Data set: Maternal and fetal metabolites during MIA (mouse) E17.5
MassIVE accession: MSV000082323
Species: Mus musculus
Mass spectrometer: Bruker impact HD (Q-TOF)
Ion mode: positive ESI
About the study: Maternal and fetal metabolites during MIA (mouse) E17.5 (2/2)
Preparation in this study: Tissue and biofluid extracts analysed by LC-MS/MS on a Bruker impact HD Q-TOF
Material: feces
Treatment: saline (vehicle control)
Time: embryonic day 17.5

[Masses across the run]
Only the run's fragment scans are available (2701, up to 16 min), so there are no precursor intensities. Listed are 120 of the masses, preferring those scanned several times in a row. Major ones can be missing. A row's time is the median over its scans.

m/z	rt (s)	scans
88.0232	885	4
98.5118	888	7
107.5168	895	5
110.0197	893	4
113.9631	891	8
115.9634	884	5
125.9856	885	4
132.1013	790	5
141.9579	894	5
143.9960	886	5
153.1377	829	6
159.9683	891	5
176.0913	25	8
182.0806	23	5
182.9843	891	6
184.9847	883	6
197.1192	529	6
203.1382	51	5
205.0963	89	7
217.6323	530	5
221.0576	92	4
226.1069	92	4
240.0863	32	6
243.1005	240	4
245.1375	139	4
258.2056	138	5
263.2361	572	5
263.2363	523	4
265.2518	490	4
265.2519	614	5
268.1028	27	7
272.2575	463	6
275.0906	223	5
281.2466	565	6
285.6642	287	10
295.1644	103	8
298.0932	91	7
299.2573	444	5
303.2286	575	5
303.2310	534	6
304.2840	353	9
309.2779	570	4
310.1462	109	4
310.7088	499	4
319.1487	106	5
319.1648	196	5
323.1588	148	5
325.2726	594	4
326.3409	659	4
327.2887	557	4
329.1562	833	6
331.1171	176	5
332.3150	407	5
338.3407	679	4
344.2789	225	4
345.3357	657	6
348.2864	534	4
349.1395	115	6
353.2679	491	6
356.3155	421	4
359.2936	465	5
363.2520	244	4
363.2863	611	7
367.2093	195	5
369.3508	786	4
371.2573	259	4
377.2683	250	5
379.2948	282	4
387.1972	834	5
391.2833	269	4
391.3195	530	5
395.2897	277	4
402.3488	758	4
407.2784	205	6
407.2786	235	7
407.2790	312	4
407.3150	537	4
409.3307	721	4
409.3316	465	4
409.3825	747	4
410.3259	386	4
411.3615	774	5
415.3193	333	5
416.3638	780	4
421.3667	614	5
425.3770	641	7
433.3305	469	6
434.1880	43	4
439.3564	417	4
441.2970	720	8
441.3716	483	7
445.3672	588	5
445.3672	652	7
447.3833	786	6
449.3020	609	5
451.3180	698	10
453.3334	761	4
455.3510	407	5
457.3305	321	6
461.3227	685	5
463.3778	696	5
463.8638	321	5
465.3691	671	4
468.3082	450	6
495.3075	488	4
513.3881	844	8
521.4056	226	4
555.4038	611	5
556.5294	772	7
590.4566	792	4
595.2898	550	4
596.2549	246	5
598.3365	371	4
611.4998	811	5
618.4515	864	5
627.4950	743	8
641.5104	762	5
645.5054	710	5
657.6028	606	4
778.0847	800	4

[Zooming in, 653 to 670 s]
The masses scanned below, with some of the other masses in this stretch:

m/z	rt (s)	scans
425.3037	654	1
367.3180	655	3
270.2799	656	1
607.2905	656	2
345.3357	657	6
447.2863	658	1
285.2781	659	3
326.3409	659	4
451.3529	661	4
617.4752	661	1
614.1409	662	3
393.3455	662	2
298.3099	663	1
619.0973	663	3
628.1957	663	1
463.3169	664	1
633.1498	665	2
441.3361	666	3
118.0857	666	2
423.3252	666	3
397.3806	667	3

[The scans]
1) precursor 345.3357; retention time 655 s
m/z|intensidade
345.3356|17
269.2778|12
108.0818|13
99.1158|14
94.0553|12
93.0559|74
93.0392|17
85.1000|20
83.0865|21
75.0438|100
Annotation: Ion C21H45O3+, likely [M+H]+ of C21H44O3; structure open.

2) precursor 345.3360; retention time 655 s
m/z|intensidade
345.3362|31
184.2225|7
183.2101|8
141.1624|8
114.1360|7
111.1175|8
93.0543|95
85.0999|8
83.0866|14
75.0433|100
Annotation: Lipid MG O-18:0 (C21H44O3, [M+H]+); chains and positions are not fixed.
Peak formulas, by exact mass: 345.3362 C21H45O3+ (precursor); 183.2101 C13H27+; 141.1624 C10H21+; 111.1175 C8H15+; 93.0543 C3H9O3+; 85.0999 C6H13+; 75.0433 C3H7O2+

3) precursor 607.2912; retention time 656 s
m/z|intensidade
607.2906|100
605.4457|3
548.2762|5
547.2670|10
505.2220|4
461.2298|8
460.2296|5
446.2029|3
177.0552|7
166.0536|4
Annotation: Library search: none. No confident formula. Losses from the precursor: C2H4O2 to 547.2670, C6H10O4 to 461.2298.

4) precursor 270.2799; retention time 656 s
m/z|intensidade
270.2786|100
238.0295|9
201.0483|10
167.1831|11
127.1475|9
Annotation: Best ion formula, uncertain: C17H36NO+. A better scan would help confirm this.

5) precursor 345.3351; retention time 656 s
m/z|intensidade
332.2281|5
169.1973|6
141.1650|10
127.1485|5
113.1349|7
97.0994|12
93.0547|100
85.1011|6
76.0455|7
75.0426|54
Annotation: Likely the lipid MG O-18:0 (C21H44O3, [M+H]+).
Peak formulas, by exact mass: 127.1485 C9H19+; 93.0547 C3H9O3+; 85.1011 C6H13+; 75.0426 C3H7O2+

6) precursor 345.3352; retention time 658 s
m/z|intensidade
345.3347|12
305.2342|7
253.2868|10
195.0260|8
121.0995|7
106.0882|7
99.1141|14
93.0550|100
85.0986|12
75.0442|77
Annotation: Likely the lipid MG O-18:0 (C21H44O3, [M+H]+). A better scan would help confirm this.
Peak formulas, by exact mass: 345.3347 C21H45O3+ (precursor); 253.2868 C18H37+; 121.0995 C9H13+; 93.0550 C3H9O3+; 75.0442 C3H7O2+

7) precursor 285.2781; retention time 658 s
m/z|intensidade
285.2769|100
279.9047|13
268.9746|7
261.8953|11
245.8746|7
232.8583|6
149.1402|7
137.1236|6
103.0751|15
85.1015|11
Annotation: Composition C18H37O2+; not identified further.

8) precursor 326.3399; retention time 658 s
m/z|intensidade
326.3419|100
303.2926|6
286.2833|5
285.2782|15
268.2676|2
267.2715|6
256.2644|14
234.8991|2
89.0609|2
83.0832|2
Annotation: Best ion formula, uncertain: C21H44NO+. A better scan would help confirm this.

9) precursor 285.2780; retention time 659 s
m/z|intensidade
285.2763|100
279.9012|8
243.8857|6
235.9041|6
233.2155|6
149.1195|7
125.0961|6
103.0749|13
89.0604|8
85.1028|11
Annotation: Best ion formula, uncertain: C18H37O2+.

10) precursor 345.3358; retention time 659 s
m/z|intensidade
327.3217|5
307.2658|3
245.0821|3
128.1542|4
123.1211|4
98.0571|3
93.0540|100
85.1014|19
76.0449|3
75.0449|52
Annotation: Likely the lipid MG O-18:0 (C21H44O3, [M+H]+). A better scan would help confirm this.
Peak formulas, by exact mass: 93.0540 C3H9O3+; 85.1014 C6H13+

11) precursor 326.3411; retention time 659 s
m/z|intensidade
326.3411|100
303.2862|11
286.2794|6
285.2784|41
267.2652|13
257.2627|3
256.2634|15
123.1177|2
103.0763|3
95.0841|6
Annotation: Composition C21H44NO+; not identified further. A better scan would help confirm this.

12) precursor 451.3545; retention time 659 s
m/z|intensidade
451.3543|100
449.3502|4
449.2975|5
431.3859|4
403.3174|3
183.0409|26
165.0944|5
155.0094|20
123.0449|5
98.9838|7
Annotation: Best ion formula, uncertain: C29H48NaO2+. This ion alone may not settle the call.
Peak formulas, by exact mass: 183.0409 C10H8NaO2+

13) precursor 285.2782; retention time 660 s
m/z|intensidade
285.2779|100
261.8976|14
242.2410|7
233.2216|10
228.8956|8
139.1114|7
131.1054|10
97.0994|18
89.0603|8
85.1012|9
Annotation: Ion C18H37O2+, likely [M+H]+ of C18H36O2; structure open.

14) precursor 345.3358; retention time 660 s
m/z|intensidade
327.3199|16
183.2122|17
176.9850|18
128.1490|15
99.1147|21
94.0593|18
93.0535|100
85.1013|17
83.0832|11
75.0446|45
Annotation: Likely the lipid MG O-18:0 (C21H44O3, [M+H]+).
Peak formulas, by exact mass: 93.0535 C3H9O3+; 85.1013 C6H13+; 75.0446 C3H7O2+

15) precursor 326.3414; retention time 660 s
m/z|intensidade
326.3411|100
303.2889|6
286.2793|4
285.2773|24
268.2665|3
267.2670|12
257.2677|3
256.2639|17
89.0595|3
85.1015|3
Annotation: Best ion formula, uncertain: C21H44NO+.

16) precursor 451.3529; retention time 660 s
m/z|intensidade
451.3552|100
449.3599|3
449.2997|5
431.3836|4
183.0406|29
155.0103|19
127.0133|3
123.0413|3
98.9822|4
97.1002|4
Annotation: Best ion formula, uncertain: C29H48NaO2+. This ion alone may not settle the call.
Peak formulas, by exact mass: 451.3552 C29H48NaO2+ (precursor); 183.0406 C10H8NaO2+; 123.0413 C5H8NaO2+; 97.1002 C7H13+

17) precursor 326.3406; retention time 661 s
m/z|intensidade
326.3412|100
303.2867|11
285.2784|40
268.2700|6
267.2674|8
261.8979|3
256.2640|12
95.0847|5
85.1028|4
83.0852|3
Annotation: Composition C21H44NO+; not identified further. A better scan would help confirm this.

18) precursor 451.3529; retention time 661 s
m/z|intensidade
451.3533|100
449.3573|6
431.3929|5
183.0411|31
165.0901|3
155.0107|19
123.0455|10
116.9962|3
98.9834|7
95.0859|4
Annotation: Best ion formula, uncertain: C29H48NaO2+. This ion alone may not settle the call.
Peak formulas, by exact mass: 451.3533 C29H48NaO2+ (precursor); 183.0411 C10H8NaO2+; 165.0901 C10H13O2+; 95.0859 C7H11+

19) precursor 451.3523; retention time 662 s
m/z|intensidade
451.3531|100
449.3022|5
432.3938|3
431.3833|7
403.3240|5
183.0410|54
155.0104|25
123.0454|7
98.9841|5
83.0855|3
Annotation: Best ion formula, uncertain: C29H48NaO2+. This ion alone may not settle the call.
Peak formulas, by exact mass: 451.3531 C29H48NaO2+ (precursor); 183.0410 C10H8NaO2+; 83.0855 C6H11+

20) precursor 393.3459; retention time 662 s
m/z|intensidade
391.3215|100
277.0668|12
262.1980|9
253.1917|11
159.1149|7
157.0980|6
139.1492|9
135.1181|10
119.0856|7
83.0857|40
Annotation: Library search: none. No confident formula. Small ions: 119.0856 C9H11+, 83.0857 C6H11+.

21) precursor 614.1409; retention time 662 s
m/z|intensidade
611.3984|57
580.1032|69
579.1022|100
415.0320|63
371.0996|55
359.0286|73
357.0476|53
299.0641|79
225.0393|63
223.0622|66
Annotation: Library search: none. No confident formula. Losses from the precursor: H2O + NH3 to 579.1022.

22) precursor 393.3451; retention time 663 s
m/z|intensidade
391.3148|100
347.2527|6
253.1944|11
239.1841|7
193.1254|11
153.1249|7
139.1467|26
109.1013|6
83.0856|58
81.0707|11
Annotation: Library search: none. No confident formula. Small ions: 139.1467 C10H19+, 109.1013 C8H13+, 83.0856 C6H11+.

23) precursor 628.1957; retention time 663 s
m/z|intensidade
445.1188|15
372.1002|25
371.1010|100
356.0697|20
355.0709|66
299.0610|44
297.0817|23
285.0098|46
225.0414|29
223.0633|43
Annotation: Reads as siloxane background ion.

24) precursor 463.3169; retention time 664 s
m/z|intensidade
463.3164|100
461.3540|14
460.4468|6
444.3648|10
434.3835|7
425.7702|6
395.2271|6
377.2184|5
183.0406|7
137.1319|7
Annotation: Composition C29H44NaO3+; not identified further. This ion alone may not settle the call.

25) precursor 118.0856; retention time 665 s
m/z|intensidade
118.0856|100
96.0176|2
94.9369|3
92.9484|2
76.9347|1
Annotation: Best ion formula, uncertain: C5H12NO2+.

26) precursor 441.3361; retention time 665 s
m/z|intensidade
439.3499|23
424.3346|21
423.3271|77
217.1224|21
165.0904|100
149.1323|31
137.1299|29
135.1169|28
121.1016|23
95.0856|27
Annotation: [M+H]+ of C29H44O3; best candidate, uncertain: Vatiquinone, CC(C)=CCCC(C)=CCCC(C)=CCCC(C)(O)CCC1=C(C)C(=O)C(C)=C(C)C1=O.
Peak formulas, by exact mass: 424.3346 C29H44O2+•; 217.1224 C14H17O2+; 165.0904 C10H13O2+; 149.1323 C11H17+; 135.1169 C10H15+; 121.1016 C9H13+; 95.0856 C7H11+
Chance of each structure for C29H44O3 [M+H]+: 65% Vatiquinone, CC(C)=CCCC(C)=CCCC(C)=CCCC(C)(O)CCC1=C(C)C(=O)C(C)=C(C)C1=O; 6% 13'-hydroxy-alpha-tocotrienol, CC(=CCCC(C)=CCCC(C)=CCCC1(C)CCc2c(C)c(O)c(C)c(C)c2O1)CO; 29% none of these

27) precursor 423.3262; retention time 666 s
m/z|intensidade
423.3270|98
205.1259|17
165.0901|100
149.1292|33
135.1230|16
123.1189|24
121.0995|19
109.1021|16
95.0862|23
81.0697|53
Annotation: Appears at about the same time as scan 26, and together they fit one molecule, C29H44O3, as [M+H]+ there and [M+H-H2O]+ here. The ion is then C29H43O2+.
Peak formulas, by exact mass: 423.3270 C29H43O2+ (precursor); 165.0901 C10H13O2+; 121.0995 C9H13+; 95.0862 C7H11+; 81.0697 C6H9+

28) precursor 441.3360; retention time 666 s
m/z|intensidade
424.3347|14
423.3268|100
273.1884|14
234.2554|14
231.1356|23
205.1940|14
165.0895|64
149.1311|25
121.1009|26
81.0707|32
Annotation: [M+H]+ of C29H44O3; best candidate, uncertain: Vatiquinone, CC(C)=CCCC(C)=CCCC(C)=CCCC(C)(O)CCC1=C(C)C(=O)C(C)=C(C)C1=O.
Peak formulas, by exact mass: 423.3268 C29H43O2+; 231.1356 C15H19O2+; 205.1940 C15H25+; 165.0895 C10H13O2+; 149.1311 C11H17+; 121.1009 C9H13+
Chance of each structure for C29H44O3 [M+H]+: 66% Vatiquinone, CC(C)=CCCC(C)=CCCC(C)=CCCC(C)(O)CCC1=C(C)C(=O)C(C)=C(C)C1=O; 34% none of these

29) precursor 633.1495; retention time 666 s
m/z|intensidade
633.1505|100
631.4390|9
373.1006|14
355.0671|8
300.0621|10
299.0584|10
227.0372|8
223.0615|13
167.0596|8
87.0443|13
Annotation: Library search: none. No confident formula. Small ions: 87.0443 C4H7O2+.

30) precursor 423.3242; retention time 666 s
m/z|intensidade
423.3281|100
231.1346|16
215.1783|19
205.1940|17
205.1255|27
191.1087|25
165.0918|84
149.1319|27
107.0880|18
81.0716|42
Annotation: Comes out with scan 26, and together they fit one molecule, C29H44O3, as [M+H]+ there and [M+H-H2O]+ here. Without that clue: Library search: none. No confident formula. Small ions: 149.1319 C11H17+.

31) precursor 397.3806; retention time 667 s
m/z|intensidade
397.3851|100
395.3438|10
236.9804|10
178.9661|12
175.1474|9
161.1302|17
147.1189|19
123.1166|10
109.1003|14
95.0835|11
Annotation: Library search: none. No confident formula. Small ions: 123.1166 C9H15+, 109.1003 C8H13+.

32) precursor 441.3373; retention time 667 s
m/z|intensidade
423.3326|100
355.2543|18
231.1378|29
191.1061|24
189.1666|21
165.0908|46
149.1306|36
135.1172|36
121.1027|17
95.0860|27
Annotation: Composition C29H45O3+; not identified further. A better scan would help confirm this.

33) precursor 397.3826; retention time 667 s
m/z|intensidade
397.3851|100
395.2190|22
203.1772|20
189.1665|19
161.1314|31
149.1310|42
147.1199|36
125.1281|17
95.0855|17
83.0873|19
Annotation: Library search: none. No confident formula. Small ions: 161.1314 C12H17+, 95.0855 C7H11+.

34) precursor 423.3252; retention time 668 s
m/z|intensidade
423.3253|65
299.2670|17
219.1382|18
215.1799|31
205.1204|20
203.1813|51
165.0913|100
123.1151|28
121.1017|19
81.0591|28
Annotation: Appears at about the same time as scan 26, and together they fit one molecule, C29H44O3, as [M+H]+ there and [M+H-H2O]+ here. The ion is then C29H43O2+.

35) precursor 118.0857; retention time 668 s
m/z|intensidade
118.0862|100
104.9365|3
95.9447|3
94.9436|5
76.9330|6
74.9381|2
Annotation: Best ion formula, uncertain: C5H12NO2+.

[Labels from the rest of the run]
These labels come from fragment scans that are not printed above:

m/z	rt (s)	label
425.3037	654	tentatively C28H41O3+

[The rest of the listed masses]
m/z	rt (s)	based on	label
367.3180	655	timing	probably [M+Na]+ of the molecule that gives 345.3357 (MG O-18:0)
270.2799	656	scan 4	tentatively C17H36NO+
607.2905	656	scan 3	unknown
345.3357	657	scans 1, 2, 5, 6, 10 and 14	MG O-18:0, C21H44O3 [M+H]+
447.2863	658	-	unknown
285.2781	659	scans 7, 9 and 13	probably C18H36O2 [M+H]+
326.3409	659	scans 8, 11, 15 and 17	tentatively C21H44NO+
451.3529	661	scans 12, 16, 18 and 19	tentatively C29H48NaO2+
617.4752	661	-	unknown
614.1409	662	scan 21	unknown
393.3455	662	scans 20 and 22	unknown
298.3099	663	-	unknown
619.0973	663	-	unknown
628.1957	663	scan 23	probably a siloxane background ion
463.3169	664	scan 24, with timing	probably [M+Na]+ of the molecule that gives 441.3361 (tentatively Vatiquinone)
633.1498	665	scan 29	unknown
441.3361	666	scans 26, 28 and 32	tentatively Vatiquinone, C29H44O3 [M+H]+
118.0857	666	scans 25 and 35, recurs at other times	tentatively C5H12NO2+ (perhaps background, or a peak's tail)
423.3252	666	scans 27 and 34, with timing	probably [M+H-H2O]+ of the molecule that gives 441.3361 (tentatively Vatiquinone)
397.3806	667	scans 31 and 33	unknown

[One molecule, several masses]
- At 657 s, 2 masses probably come from one molecule, MG O-18:0 (C21H44O3): 345.3357 [M+H]+ and 367.3180 [M+Na]+.
- At 666 s, 3 masses probably come from one molecule, tentatively Vatiquinone (C29H44O3): 441.3361 [M+H]+, 463.3169 [M+Na]+ and 423.3252 [M+H-H2O]+.